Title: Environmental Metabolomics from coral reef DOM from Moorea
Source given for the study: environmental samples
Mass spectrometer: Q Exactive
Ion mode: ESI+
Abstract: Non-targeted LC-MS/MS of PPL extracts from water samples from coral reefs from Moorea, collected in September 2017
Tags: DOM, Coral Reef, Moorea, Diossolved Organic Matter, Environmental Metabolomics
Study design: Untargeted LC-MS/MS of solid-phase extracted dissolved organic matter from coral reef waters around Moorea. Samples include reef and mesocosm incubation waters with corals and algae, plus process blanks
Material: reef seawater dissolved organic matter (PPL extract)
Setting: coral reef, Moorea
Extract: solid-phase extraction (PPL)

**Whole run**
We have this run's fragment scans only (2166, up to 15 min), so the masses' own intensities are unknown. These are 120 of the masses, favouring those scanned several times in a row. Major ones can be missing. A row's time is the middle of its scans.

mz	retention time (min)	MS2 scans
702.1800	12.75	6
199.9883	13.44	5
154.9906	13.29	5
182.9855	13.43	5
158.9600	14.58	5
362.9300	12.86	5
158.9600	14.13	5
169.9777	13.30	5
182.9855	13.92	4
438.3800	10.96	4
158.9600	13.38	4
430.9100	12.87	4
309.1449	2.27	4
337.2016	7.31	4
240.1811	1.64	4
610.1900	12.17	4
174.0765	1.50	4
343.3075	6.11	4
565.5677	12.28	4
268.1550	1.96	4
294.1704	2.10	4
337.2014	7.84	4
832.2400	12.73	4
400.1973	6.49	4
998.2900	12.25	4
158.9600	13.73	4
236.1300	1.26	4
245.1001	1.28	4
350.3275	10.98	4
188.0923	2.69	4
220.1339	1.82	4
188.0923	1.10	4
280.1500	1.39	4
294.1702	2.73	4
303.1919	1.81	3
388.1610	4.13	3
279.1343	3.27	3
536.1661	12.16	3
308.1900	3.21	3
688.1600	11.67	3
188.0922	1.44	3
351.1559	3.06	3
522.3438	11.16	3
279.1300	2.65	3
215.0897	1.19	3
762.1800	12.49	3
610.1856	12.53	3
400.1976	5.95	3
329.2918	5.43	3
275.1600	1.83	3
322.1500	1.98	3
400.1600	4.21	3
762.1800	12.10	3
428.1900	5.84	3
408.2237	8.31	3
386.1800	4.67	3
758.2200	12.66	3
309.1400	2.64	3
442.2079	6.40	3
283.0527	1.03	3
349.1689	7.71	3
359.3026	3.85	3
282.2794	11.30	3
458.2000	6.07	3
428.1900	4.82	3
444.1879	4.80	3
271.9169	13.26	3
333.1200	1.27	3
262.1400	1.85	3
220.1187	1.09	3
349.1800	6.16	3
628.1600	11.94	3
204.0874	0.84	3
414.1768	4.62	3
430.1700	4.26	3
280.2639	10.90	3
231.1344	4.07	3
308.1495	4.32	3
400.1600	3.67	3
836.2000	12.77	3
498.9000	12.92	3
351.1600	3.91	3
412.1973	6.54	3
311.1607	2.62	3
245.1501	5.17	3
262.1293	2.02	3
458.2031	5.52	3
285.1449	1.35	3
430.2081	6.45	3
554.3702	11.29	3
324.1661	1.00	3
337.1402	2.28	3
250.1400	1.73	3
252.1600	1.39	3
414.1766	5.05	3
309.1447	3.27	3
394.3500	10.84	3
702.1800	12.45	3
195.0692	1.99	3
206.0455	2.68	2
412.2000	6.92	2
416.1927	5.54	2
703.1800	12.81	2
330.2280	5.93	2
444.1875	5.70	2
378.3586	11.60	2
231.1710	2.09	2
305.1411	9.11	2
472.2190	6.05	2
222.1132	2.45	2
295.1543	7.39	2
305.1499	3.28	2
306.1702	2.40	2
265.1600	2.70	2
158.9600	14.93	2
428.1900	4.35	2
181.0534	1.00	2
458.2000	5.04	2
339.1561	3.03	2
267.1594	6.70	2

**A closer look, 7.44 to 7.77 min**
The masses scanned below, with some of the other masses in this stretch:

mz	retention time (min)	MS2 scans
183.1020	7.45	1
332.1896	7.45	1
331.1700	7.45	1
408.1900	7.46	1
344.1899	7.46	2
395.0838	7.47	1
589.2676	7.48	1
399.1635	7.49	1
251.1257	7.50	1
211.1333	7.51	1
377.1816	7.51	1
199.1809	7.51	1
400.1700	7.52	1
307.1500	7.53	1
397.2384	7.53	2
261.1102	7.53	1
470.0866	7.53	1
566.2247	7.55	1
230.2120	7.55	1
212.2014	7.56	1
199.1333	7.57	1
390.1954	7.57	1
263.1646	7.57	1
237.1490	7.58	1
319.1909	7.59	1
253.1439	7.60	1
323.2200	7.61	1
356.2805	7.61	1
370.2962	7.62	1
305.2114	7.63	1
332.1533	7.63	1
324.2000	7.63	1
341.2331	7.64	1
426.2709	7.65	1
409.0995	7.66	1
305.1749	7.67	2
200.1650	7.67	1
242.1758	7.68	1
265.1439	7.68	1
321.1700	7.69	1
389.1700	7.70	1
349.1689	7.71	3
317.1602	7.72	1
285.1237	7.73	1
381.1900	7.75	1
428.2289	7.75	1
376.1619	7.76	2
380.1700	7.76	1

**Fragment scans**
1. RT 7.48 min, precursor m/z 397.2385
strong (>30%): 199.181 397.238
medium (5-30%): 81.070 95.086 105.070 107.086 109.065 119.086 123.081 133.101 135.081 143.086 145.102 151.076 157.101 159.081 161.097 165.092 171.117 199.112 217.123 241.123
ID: C25H33O4+; most likely C25H32O4 as [M+H]+. No structure assigned. Likely class: Prenol lipids.
Annotated peaks: 81.070 C6H9+ | 95.086 C7H11+ | 105.070 C8H9+ | 107.086 C8H11+ | 109.065 C7H9O+ | 119.086 C9H11+ | 123.081 C8H11O+ | 133.101 C10H13+ | 135.081 C9H11O+ | 143.086 C11H11+ | 145.102 C11H13+ | 151.076 C9H11O2+ | 157.101 C12H13+ | 159.081 C11H11O+ | 161.097 C11H13O+ | 165.092 C10H13O2+ | 171.117 C13H15+ | 199.112 C14H15O+ | 217.123 C14H17O2+ | 241.123 C16H17O2+ | 397.238 C25H33O4+ (precursor)

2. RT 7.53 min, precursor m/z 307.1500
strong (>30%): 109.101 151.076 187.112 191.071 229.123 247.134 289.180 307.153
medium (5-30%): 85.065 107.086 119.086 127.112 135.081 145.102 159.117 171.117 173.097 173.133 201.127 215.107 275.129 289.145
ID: Low-mass fragments fit 171.117 C13H15+, 151.076 C9H11O2+, 145.102 C11H13+, 135.081 C9H11O+, 127.112 C8H15O+, 119.086 C9H11+, 109.101 C8H13+, 107.086 C8H11+, 85.065 C5H9O+.

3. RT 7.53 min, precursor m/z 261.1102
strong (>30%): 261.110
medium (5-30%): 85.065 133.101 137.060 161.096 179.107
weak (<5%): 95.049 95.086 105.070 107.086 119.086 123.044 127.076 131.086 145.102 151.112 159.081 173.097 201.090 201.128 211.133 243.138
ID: C13H18NaO4+; most likely C13H18O4 as [M+Na]+. No structure assigned.
Annotated peaks: 85.065 C5H9O+ | 95.049 C6H7O+ | 95.086 C7H11+ | 105.070 C8H9+ | 107.086 C8H11+ | 119.086 C9H11+ | 123.044 C7H7O2+ | 127.076 C7H11O2+ | 131.086 C10H11+ | 133.101 C10H13+ | 137.060 C8H9O2+ | 145.102 C11H13+ | 151.112 C10H15O+ | 159.081 C11H11O+ | 161.096 C11H13O+ | 173.097 C12H13O+ | 179.107 C11H15O2+ loss of C2H3NaO2 | 201.090 C11H14NaO2+ loss of C2H4O2 | 261.110 C13H18NaO4+ (precursor)

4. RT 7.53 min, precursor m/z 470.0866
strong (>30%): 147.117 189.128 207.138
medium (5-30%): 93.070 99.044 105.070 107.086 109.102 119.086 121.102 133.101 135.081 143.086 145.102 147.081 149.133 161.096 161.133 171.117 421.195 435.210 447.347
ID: Low-mass fragments fit 171.117 C13H15+, 161.133 C12H17+, 149.133 C11H17+, 147.117 C11H15+, 145.102 C11H13+, 143.086 C11H11+, 135.081 C9H11O+, 133.101 C10H13+, 121.102 C9H13+, 119.086 C9H11+, 109.102 C8H13+, 107.086 C8H11+, 105.070 C8H9+, 99.044 C5H7O2+, 93.070 C7H9+.

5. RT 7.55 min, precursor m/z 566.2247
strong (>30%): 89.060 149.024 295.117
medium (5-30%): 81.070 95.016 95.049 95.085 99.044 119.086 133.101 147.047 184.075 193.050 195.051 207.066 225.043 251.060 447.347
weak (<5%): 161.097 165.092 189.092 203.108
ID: Tentative composition C27H36NO12+. Another ion of the same compound would help confirm this.
Annotated peaks: 81.070 C6H9+ | 89.060 C4H9O2+ | 95.049 C6H7O+ | 95.085 C7H11+ | 99.044 C5H7O2+ | 119.086 C9H11+ | 133.101 C10H13+ | 149.024 C8H5O3+ | 161.097 C11H13O+ | 165.092 C10H13O2+ | 189.092 C12H13O2+ | 193.050 C10H9O4+ | 195.051 C6H11O7+ | 203.108 C13H15O2+ | 207.066 C11H11O4+ | 225.043 C13H7NO3+• | 295.117 C15H19O6+

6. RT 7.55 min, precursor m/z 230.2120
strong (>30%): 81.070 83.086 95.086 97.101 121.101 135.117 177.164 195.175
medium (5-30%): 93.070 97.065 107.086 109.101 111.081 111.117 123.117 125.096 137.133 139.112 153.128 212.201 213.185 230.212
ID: Composition C13H28NO2+; not identified further. Likely class: Fatty Acyls.
Annotated peaks: 81.070 C6H9+ | 83.086 C6H11+ | 93.070 C7H9+ | 95.086 C7H11+ | 97.065 C6H9O+ | 97.101 C7H13+ | 107.086 C8H11+ | 109.101 C8H13+ | 111.081 C7H11O+ | 111.117 C8H15+ | 121.101 C9H13+ | 123.117 C9H15+ | 125.096 C8H13O+ | 135.117 C10H15+ | 137.133 C10H17+ | 153.128 C10H17O+ | 177.164 C13H21+ loss of 2 H2O + NH3 | 195.175 C13H23O+ loss of H2O + NH3 | 212.201 C13H26NO+ loss of H2O | 213.185 C13H25O2+ loss of NH3 | 230.212 C13H28NO2+ (precursor)

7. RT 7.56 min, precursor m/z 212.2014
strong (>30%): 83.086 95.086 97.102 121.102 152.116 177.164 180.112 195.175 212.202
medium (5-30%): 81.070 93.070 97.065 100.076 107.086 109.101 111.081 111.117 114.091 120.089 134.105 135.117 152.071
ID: A weak lead: FA 13:1 amide, C13H25NO, [M+H]+.
Annotated peaks: 81.070 C6H9+ | 83.086 C6H11+ | 93.070 C7H9+ | 95.086 C7H11+ | 97.065 C6H9O+ | 97.102 C7H13+ | 100.076 C5H10NO+ | 107.086 C8H11+ | 109.101 C8H13+ | 111.081 C7H11O+ | 111.117 C8H15+ | 114.091 C6H12NO+ loss of C7H14 | 135.117 C10H15+ | 177.164 C13H21+ loss of H2O + NH3 | 195.175 C13H23O+ loss of NH3 | 212.202 C13H26NO+ (precursor)

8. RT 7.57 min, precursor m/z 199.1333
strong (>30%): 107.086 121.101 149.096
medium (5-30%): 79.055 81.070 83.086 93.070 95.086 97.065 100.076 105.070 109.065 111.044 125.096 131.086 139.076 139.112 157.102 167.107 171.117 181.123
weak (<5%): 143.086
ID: C11H19O3+; most likely C11H18O3 as [M+H]+. No structure assigned.
Annotated peaks: 79.055 C6H7+ | 81.070 C6H9+ | 83.086 C6H11+ | 93.070 C7H9+ | 95.086 C7H11+ | 97.065 C6H9O+ | 105.070 C8H9+ | 107.086 C8H11+ loss of C3H8O3 | 109.065 C7H9O+ loss of C4H10O2 | 111.044 C6H7O2+ loss of C5H12O | 121.101 C9H13+ loss of C2H6O3 | 125.096 C8H13O+ loss of C3H6O2 | 131.086 C10H11+ | 139.076 C8H11O2+ loss of C3H8O | 139.112 C9H15O+ loss of C2H4O2 | 149.096 C10H13O+ | 167.107 C10H15O2+ loss of CH4O | 181.123 C11H17O2+ loss of H2O

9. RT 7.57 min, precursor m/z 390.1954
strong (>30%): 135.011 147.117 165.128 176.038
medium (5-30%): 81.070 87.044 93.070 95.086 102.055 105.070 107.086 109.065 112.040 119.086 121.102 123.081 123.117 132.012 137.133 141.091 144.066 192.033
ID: Tentative composition C18H32NO6S+.
Annotated peaks: 81.070 C6H9+ | 87.044 C4H7O2+ | 93.070 C7H9+ | 95.086 C7H11+ | 102.055 C4H8NO2+ | 105.070 C8H9+ | 107.086 C8H11+ | 109.065 C7H9O+ | 112.040 C5H6NO2+ | 119.086 C9H11+ | 121.102 C9H13+ | 123.081 C8H11O+ | 123.117 C9H15+ | 132.012 C4H6NO2S+ | 135.011 C4H7O3S+ | 137.133 C10H17+ | 141.091 C8H13O2+ | 144.066 C6H10NO3+ | 147.117 C11H15+ | 165.128 C11H17O+ | 176.038 C6H10NO3S+ | 192.033 C6H10NO4S+

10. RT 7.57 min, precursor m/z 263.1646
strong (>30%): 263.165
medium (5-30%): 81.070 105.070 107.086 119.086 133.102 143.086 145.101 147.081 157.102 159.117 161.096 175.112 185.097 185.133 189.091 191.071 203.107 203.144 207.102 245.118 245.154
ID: Composition C16H23O3+; not identified further.
Annotated peaks: 81.070 C6H9+ | 105.070 C8H9+ | 107.086 C8H11+ | 119.086 C9H11+ | 133.102 C10H13+ | 143.086 C11H11+ | 145.101 C11H13+ | 147.081 C10H11O+ | 157.102 C12H13+ | 159.117 C12H15+ | 161.096 C11H13O+ | 175.112 C12H15O+ loss of C4H8O2 | 185.097 C13H13O+ | 185.133 C14H17+ loss of C2H6O3 | 189.091 C12H13O2+ loss of C4H10O | 191.071 C11H11O3+ loss of C5H12 | 203.107 C13H15O2+ loss of C3H8O | 203.144 C14H19O+ loss of C2H4O2 | 207.102 C12H15O3+ loss of C4H8 | 245.154 C16H21O2+ loss of H2O | 263.165 C16H23O3+ (precursor)

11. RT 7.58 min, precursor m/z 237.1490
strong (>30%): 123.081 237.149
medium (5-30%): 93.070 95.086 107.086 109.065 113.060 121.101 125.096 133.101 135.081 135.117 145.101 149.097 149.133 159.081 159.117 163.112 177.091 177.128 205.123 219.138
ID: C14H21O3+; most likely C14H20O3 as [M+H]+. No structure assigned.
Annotated peaks: 93.070 C7H9+ | 95.086 C7H11+ | 107.086 C8H11+ | 109.065 C7H9O+ | 113.060 C6H9O2+ | 121.101 C9H13+ | 123.081 C8H11O+ | 125.096 C8H13O+ | 133.101 C10H13+ | 135.081 C9H11O+ | 135.117 C10H15+ | 145.101 C11H13+ loss of C3H8O3 | 149.097 C10H13O+ loss of C4H8O2 | 149.133 C11H17+ loss of C3H4O3 | 159.081 C11H11O+ | 159.117 C12H15+ loss of C2H6O3 | 163.112 C11H15O+ loss of C3H6O2 | 177.091 C11H13O2+ loss of C3H8O | 177.128 C12H17O+ loss of C2H4O2 | 205.123 C13H17O2+ loss of CH4O | 219.138 C14H19O2+ loss of H2O | 237.149 C14H21O3+ (precursor)

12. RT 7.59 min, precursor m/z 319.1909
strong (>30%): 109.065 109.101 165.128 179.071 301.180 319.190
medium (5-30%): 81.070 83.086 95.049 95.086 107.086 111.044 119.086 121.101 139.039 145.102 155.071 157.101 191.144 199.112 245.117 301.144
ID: Composition C19H27O4+; not identified further.
Annotated peaks: 81.070 C6H9+ | 83.086 C6H11+ | 95.049 C6H7O+ | 95.086 C7H11+ | 107.086 C8H11+ | 109.065 C7H9O+ | 109.101 C8H13+ | 111.044 C6H7O2+ | 119.086 C9H11+ | 121.101 C9H13+ | 139.039 C7H7O3+ | 145.102 C11H13+ | 155.071 C8H11O3+ | 157.101 C12H13+ | 165.128 C11H17O+ | 179.071 C10H11O3+ | 191.144 C13H19O+ | 199.112 C14H15O+ | 245.117 C15H17O3+ loss of C4H10O | 301.180 C19H25O3+ loss of H2O | 319.190 C19H27O4+ (precursor)

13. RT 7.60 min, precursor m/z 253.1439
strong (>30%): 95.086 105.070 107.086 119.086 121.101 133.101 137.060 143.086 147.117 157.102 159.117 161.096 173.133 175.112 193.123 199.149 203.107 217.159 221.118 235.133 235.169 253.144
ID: C14H21O4+; most likely C14H20O4 as [M+H]+. No structure assigned.
Annotated peaks: 95.086 C7H11+ | 105.070 C8H9+ | 107.086 C8H11+ | 119.086 C9H11+ | 121.101 C9H13+ | 133.101 C10H13+ | 137.060 C8H9O2+ | 143.086 C11H11+ | 147.117 C11H15+ | 157.102 C12H13+ | 159.117 C12H15+ loss of C2H6O4 | 161.096 C11H13O+ loss of C3H8O3 | 173.133 C13H17+ loss of CH4O4 | 175.112 C12H15O+ loss of C2H6O3 | 193.123 C12H17O2+ loss of C2H4O2 | 203.107 C13H15O2+ | 221.118 C13H17O3+ loss of CH4O | 235.133 C14H19O3+ loss of H2O | 253.144 C14H21O4+ (precursor)

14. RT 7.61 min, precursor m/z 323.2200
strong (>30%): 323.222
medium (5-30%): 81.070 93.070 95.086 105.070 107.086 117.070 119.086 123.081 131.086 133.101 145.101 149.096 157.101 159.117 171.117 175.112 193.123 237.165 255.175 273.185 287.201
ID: Tentative composition C19H31O4+.
Annotated peaks: 81.070 C6H9+ | 93.070 C7H9+ | 95.086 C7H11+ | 105.070 C8H9+ | 107.086 C8H11+ | 117.070 C9H9+ | 119.086 C9H11+ | 123.081 C8H11O+ | 131.086 C10H11+ | 133.101 C10H13+ | 145.101 C11H13+ | 149.096 C10H13O+ | 157.101 C12H13+ | 159.117 C12H15+ | 171.117 C13H15+ | 175.112 C12H15O+ | 193.123 C12H17O2+ | 237.165 C18H21+ | 255.175 C18H23O+ | 273.185 C18H25O2+ | 287.201 C19H27O2+ loss of 2 H2O | 323.222 C19H31O4+ (precursor)

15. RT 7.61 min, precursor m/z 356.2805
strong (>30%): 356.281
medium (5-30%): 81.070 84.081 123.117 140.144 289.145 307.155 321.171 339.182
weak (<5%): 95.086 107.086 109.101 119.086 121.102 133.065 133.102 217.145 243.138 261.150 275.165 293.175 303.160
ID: C20H38NO4+; most likely C20H37NO4 as [M+H]+. No structure assigned. Likely class: Fatty Acyls.
Annotated peaks: 81.070 C6H9+ | 84.081 C5H10N+ | 95.086 C7H11+ | 107.086 C8H11+ | 109.101 C8H13+ | 119.086 C9H11+ | 121.102 C9H13+ | 123.117 C9H15+ | 133.065 C9H9O+ | 133.102 C10H13+ | 140.144 C9H18N+ | 217.145 C11H21O4+ | 356.281 C20H38NO4+ (precursor)

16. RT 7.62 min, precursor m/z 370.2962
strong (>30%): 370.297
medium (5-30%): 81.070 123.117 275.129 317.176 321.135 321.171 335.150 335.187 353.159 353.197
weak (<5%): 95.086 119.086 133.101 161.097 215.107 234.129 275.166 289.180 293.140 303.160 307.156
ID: Tentative composition C21H40NO4+.

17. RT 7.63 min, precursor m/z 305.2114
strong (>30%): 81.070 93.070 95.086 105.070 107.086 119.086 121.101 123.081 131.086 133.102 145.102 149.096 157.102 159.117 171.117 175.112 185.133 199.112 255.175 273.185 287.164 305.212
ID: Composition C19H29O3+; not identified further.
Annotated peaks: 81.070 C6H9+ | 93.070 C7H9+ | 95.086 C7H11+ | 105.070 C8H9+ | 107.086 C8H11+ | 119.086 C9H11+ | 121.101 C9H13+ | 123.081 C8H11O+ | 131.086 C10H11+ | 133.102 C10H13+ | 145.102 C11H13+ | 149.096 C10H13O+ | 157.102 C12H13+ | 159.117 C12H15+ | 171.117 C13H15+ | 175.112 C12H15O+ | 185.133 C14H17+ | 255.175 C18H23O+ | 273.185 C18H25O2+ loss of CH4O | 305.212 C19H29O3+ (precursor)

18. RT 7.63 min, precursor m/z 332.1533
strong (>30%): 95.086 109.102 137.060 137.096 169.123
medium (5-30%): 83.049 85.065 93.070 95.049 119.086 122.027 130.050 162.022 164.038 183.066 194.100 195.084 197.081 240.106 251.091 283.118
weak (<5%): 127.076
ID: C15H26NO5S+; most likely C15H25NO5S as [M+H]+. No structure assigned. Likely class: Carboxylic acids and derivatives.
Annotated peaks: 83.049 C5H7O+ | 85.065 C5H9O+ | 93.070 C7H9+ | 95.049 C6H7O+ | 95.086 C7H11+ | 109.102 C8H13+ | 119.086 C9H11+ | 122.027 C3H8NO2S+ | 127.076 C7H11O2+ | 130.050 C5H8NO3+ | 137.060 C8H9O2+ | 137.096 C9H13O+ | 162.022 C5H8NO3S+ | 164.038 C5H10NO3S+ | 169.123 C10H17O2+ | 183.066 C9H11O4+ | 194.100 C11H16NS+ | 195.084 C11H15OS+ | 197.081 C10H13O4+ | 240.106 C12H18NO2S+ loss of C3H8O3
Candidates for C15H25NO5S [M+H]+, with the chance of each: CCC=CCCC(CC(=O)OC)SCC(NC(C)=O)C(=O)O (in silico) (12%) | something else (88%)

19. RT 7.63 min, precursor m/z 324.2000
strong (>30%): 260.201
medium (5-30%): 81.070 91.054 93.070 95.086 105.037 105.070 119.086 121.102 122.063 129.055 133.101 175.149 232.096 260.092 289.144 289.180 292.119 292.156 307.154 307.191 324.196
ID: Composition C18H30NO2S+; not identified further.
Annotated peaks: 81.070 C6H9+ | 91.054 C7H7+ | 93.070 C7H9+ | 95.086 C7H11+ | 105.037 C4H9OS+ | 105.070 C8H9+ | 119.086 C9H11+ | 121.102 C9H13+ | 122.063 C4H12NOS+ | 133.101 C10H13+ | 175.149 C13H19+ | 260.201 C17H26NO+ loss of CH4OS

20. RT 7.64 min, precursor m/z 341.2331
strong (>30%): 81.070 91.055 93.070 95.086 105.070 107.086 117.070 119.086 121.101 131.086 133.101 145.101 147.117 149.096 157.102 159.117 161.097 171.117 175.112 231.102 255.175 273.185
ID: Composition C19H33O5+; not identified further.
Annotated peaks: 81.070 C6H9+ | 91.055 C7H7+ | 93.070 C7H9+ | 95.086 C7H11+ | 105.070 C8H9+ | 107.086 C8H11+ | 117.070 C9H9+ | 119.086 C9H11+ | 121.101 C9H13+ | 131.086 C10H11+ | 133.101 C10H13+ | 145.101 C11H13+ | 147.117 C11H15+ | 149.096 C10H13O+ | 157.102 C12H13+ | 159.117 C12H15+ | 161.097 C11H13O+ | 171.117 C13H15+ | 175.112 C12H15O+ | 255.175 C18H23O+ | 273.185 C18H25O2+

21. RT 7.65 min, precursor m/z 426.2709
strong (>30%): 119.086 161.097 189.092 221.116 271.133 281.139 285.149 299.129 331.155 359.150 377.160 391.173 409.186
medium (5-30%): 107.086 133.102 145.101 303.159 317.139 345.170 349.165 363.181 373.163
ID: Low-mass fragments fit 145.101 C11H13+, 133.102 C10H13+, 119.086 C9H11+, 107.086 C8H11+.

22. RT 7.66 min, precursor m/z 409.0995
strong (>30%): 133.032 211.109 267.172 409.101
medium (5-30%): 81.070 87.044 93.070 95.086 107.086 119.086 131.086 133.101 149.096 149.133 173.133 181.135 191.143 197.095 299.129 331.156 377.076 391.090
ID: Mass differences fit H2O to 391.090. Low-mass fragments fit 173.133 C13H17+, 149.133 C11H17+, 149.096 C10H13O+, 133.101 C10H13+, 131.086 C10H11+, 119.086 C9H11+, 107.086 C8H11+, 95.086 C7H11+, 93.070 C7H9+, 87.044 C4H7O2+, 81.070 C6H9+.

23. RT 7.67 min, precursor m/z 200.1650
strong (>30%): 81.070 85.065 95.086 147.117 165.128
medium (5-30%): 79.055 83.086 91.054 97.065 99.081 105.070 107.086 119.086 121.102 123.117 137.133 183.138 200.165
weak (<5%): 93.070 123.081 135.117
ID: Composition C11H22NO2+; not identified further.
Annotated peaks: 79.055 C6H7+ | 81.070 C6H9+ | 83.086 C6H11+ | 85.065 C5H9O+ | 91.054 C7H7+ | 93.070 C7H9+ | 95.086 C7H11+ | 97.065 C6H9O+ | 99.081 C6H11O+ | 105.070 C8H9+ | 107.086 C8H11+ | 119.086 C9H11+ | 121.102 C9H13+ | 123.117 C9H15+ loss of C2H7NO2 | 137.133 C10H17+ loss of CH5NO2 | 147.117 C11H15+ loss of 2 H2O + NH3 | 165.128 C11H17O+ loss of H2O + NH3 | 183.138 C11H19O2+ loss of NH3 | 200.165 C11H22NO2+ (precursor)

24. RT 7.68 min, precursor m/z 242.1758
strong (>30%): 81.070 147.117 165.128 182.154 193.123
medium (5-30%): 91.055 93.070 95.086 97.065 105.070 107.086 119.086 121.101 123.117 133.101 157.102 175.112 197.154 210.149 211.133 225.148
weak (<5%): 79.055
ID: Composition C13H24NO3+; not identified further.
Annotated peaks: 79.055 C6H7+ | 81.070 C6H9+ | 91.055 C7H7+ | 93.070 C7H9+ | 95.086 C7H11+ | 97.065 C6H9O+ | 105.070 C8H9+ | 107.086 C8H11+ | 119.086 C9H11+ | 121.101 C9H13+ | 123.117 C9H15+ | 133.101 C10H13+ | 147.117 C11H15+ | 157.102 C12H13+ | 165.128 C11H17O+ loss of C2H7NO2 | 175.112 C12H15O+ | 182.154 C11H20NO+ loss of C2H4O2 | 193.123 C12H17O2+ | 197.154 C12H21O2+ loss of CH3NO | 210.149 C12H20NO2+ loss of CH4O | 211.133 C12H19O3+ loss of CH5N | 225.148 C13H21O3+ loss of NH3

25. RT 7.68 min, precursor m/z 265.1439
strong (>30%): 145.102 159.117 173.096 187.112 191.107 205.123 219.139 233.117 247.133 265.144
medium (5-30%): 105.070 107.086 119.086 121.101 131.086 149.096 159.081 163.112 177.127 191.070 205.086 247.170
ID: Composition C15H21O4+; not identified further.
Annotated peaks: 105.070 C8H9+ | 107.086 C8H11+ | 119.086 C9H11+ | 121.101 C9H13+ | 131.086 C10H11+ | 145.102 C11H13+ | 149.096 C10H13O+ | 159.081 C11H11O+ | 159.117 C12H15+ | 163.112 C11H15O+ | 173.096 C12H13O+ loss of C3H8O3 | 177.127 C12H17O+ loss of C3H4O3 | 187.112 C13H15O+ loss of C2H6O3 | 191.070 C11H11O3+ loss of C4H10O | 191.107 C12H15O2+ loss of C3H6O2 | 205.086 C12H13O3+ loss of C3H8O | 205.123 C13H17O2+ loss of C2H4O2 | 219.139 C14H19O2+ loss of CH2O2 | 233.117 C14H17O3+ loss of CH4O | 247.133 C15H19O3+ loss of H2O | 265.144 C15H21O4+ (precursor)

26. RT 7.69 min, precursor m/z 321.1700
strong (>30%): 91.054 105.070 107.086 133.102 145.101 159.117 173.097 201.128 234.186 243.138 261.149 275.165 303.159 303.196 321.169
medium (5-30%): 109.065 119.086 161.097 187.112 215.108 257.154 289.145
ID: Composition C18H25O5+; not identified further.
Annotated peaks: 91.054 C7H7+ | 105.070 C8H9+ | 107.086 C8H11+ | 109.065 C7H9O+ | 119.086 C9H11+ | 133.102 C10H13+ | 145.101 C11H13+ | 159.117 C12H15+ | 161.097 C11H13O+ | 173.097 C12H13O+ | 187.112 C13H15O+ | 201.128 C14H17O+ | 215.108 C14H15O2+ | 243.138 C16H19O2+ loss of C2H6O3 | 257.154 C17H21O2+ loss of CH2O2 + H2O | 261.149 C16H21O3+ loss of C2H4O2 | 275.165 C17H23O3+ loss of CH2O2 | 303.159 C18H23O4+ loss of H2O | 321.169 C18H25O5+ (precursor)

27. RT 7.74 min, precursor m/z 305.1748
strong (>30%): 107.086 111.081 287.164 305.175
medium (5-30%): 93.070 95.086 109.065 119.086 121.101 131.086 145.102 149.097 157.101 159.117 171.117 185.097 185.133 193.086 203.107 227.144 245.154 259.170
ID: Composition C18H25O4+; not identified further.
Annotated peaks: 93.070 C7H9+ | 95.086 C7H11+ | 107.086 C8H11+ | 109.065 C7H9O+ | 111.081 C7H11O+ | 119.086 C9H11+ | 121.101 C9H13+ | 131.086 C10H11+ | 145.102 C11H13+ | 149.097 C10H13O+ | 157.101 C12H13+ | 159.117 C12H15+ | 171.117 C13H15+ | 185.097 C13H13O+ | 185.133 C14H17+ | 193.086 C11H13O3+ | 203.107 C13H15O2+ | 227.144 C16H19O+ loss of C2H6O3 | 245.154 C16H21O2+ loss of C2H4O2 | 259.170 C17H23O2+ loss of CH2O2 | 287.164 C18H23O3+ loss of H2O | 305.175 C18H25O4+ (precursor)

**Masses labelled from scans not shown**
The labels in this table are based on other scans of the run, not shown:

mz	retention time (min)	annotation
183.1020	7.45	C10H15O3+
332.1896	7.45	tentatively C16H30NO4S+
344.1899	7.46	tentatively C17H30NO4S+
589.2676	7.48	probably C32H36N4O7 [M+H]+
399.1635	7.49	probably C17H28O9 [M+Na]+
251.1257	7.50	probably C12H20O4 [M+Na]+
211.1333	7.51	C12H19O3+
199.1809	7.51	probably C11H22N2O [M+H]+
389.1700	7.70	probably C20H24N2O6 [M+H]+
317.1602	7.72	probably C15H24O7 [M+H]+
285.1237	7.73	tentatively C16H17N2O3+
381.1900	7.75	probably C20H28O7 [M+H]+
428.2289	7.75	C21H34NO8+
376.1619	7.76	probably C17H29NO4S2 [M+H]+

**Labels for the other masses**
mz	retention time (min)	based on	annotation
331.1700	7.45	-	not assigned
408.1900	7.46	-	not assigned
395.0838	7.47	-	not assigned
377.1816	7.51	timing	probably [M+H]+ of the molecule that gives 399.1635 (C17H28O9)
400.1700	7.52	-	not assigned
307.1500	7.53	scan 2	not assigned
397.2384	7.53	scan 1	probably C25H32O4 [M+H]+
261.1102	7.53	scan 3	probably C13H18O4 [M+Na]+
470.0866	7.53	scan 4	not assigned
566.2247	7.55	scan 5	tentatively C27H36NO12+
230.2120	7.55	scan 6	C13H28NO2+
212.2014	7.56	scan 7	tentatively FA 13:1 amide, C13H25NO [M+H]+, usually a lab contaminant
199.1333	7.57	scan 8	probably C11H18O3 [M+H]+
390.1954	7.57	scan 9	tentatively C18H32NO6S+
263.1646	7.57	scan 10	C16H23O3+
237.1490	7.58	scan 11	probably C14H20O3 [M+H]+
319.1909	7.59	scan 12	C19H27O4+
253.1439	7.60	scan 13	probably C14H20O4 [M+H]+
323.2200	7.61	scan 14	tentatively C19H31O4+
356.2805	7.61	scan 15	probably C20H37NO4 [M+H]+
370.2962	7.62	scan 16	tentatively C21H40NO4+
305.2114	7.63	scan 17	C19H29O3+
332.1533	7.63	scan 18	probably C15H25NO5S [M+H]+
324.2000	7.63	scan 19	C18H30NO2S+
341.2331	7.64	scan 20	C19H33O5+
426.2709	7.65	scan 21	not assigned
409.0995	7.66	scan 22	not assigned
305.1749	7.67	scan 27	C18H25O4+
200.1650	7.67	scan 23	C11H22NO2+
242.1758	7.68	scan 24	C13H24NO3+
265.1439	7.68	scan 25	C15H21O4+
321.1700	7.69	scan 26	C18H25O5+
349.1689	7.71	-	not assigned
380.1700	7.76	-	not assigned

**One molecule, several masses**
- At 7.49 min, 2 masses probably come from one molecule, C17H28O9: 399.1635 [M+Na]+ and 377.1816 [M+H]+.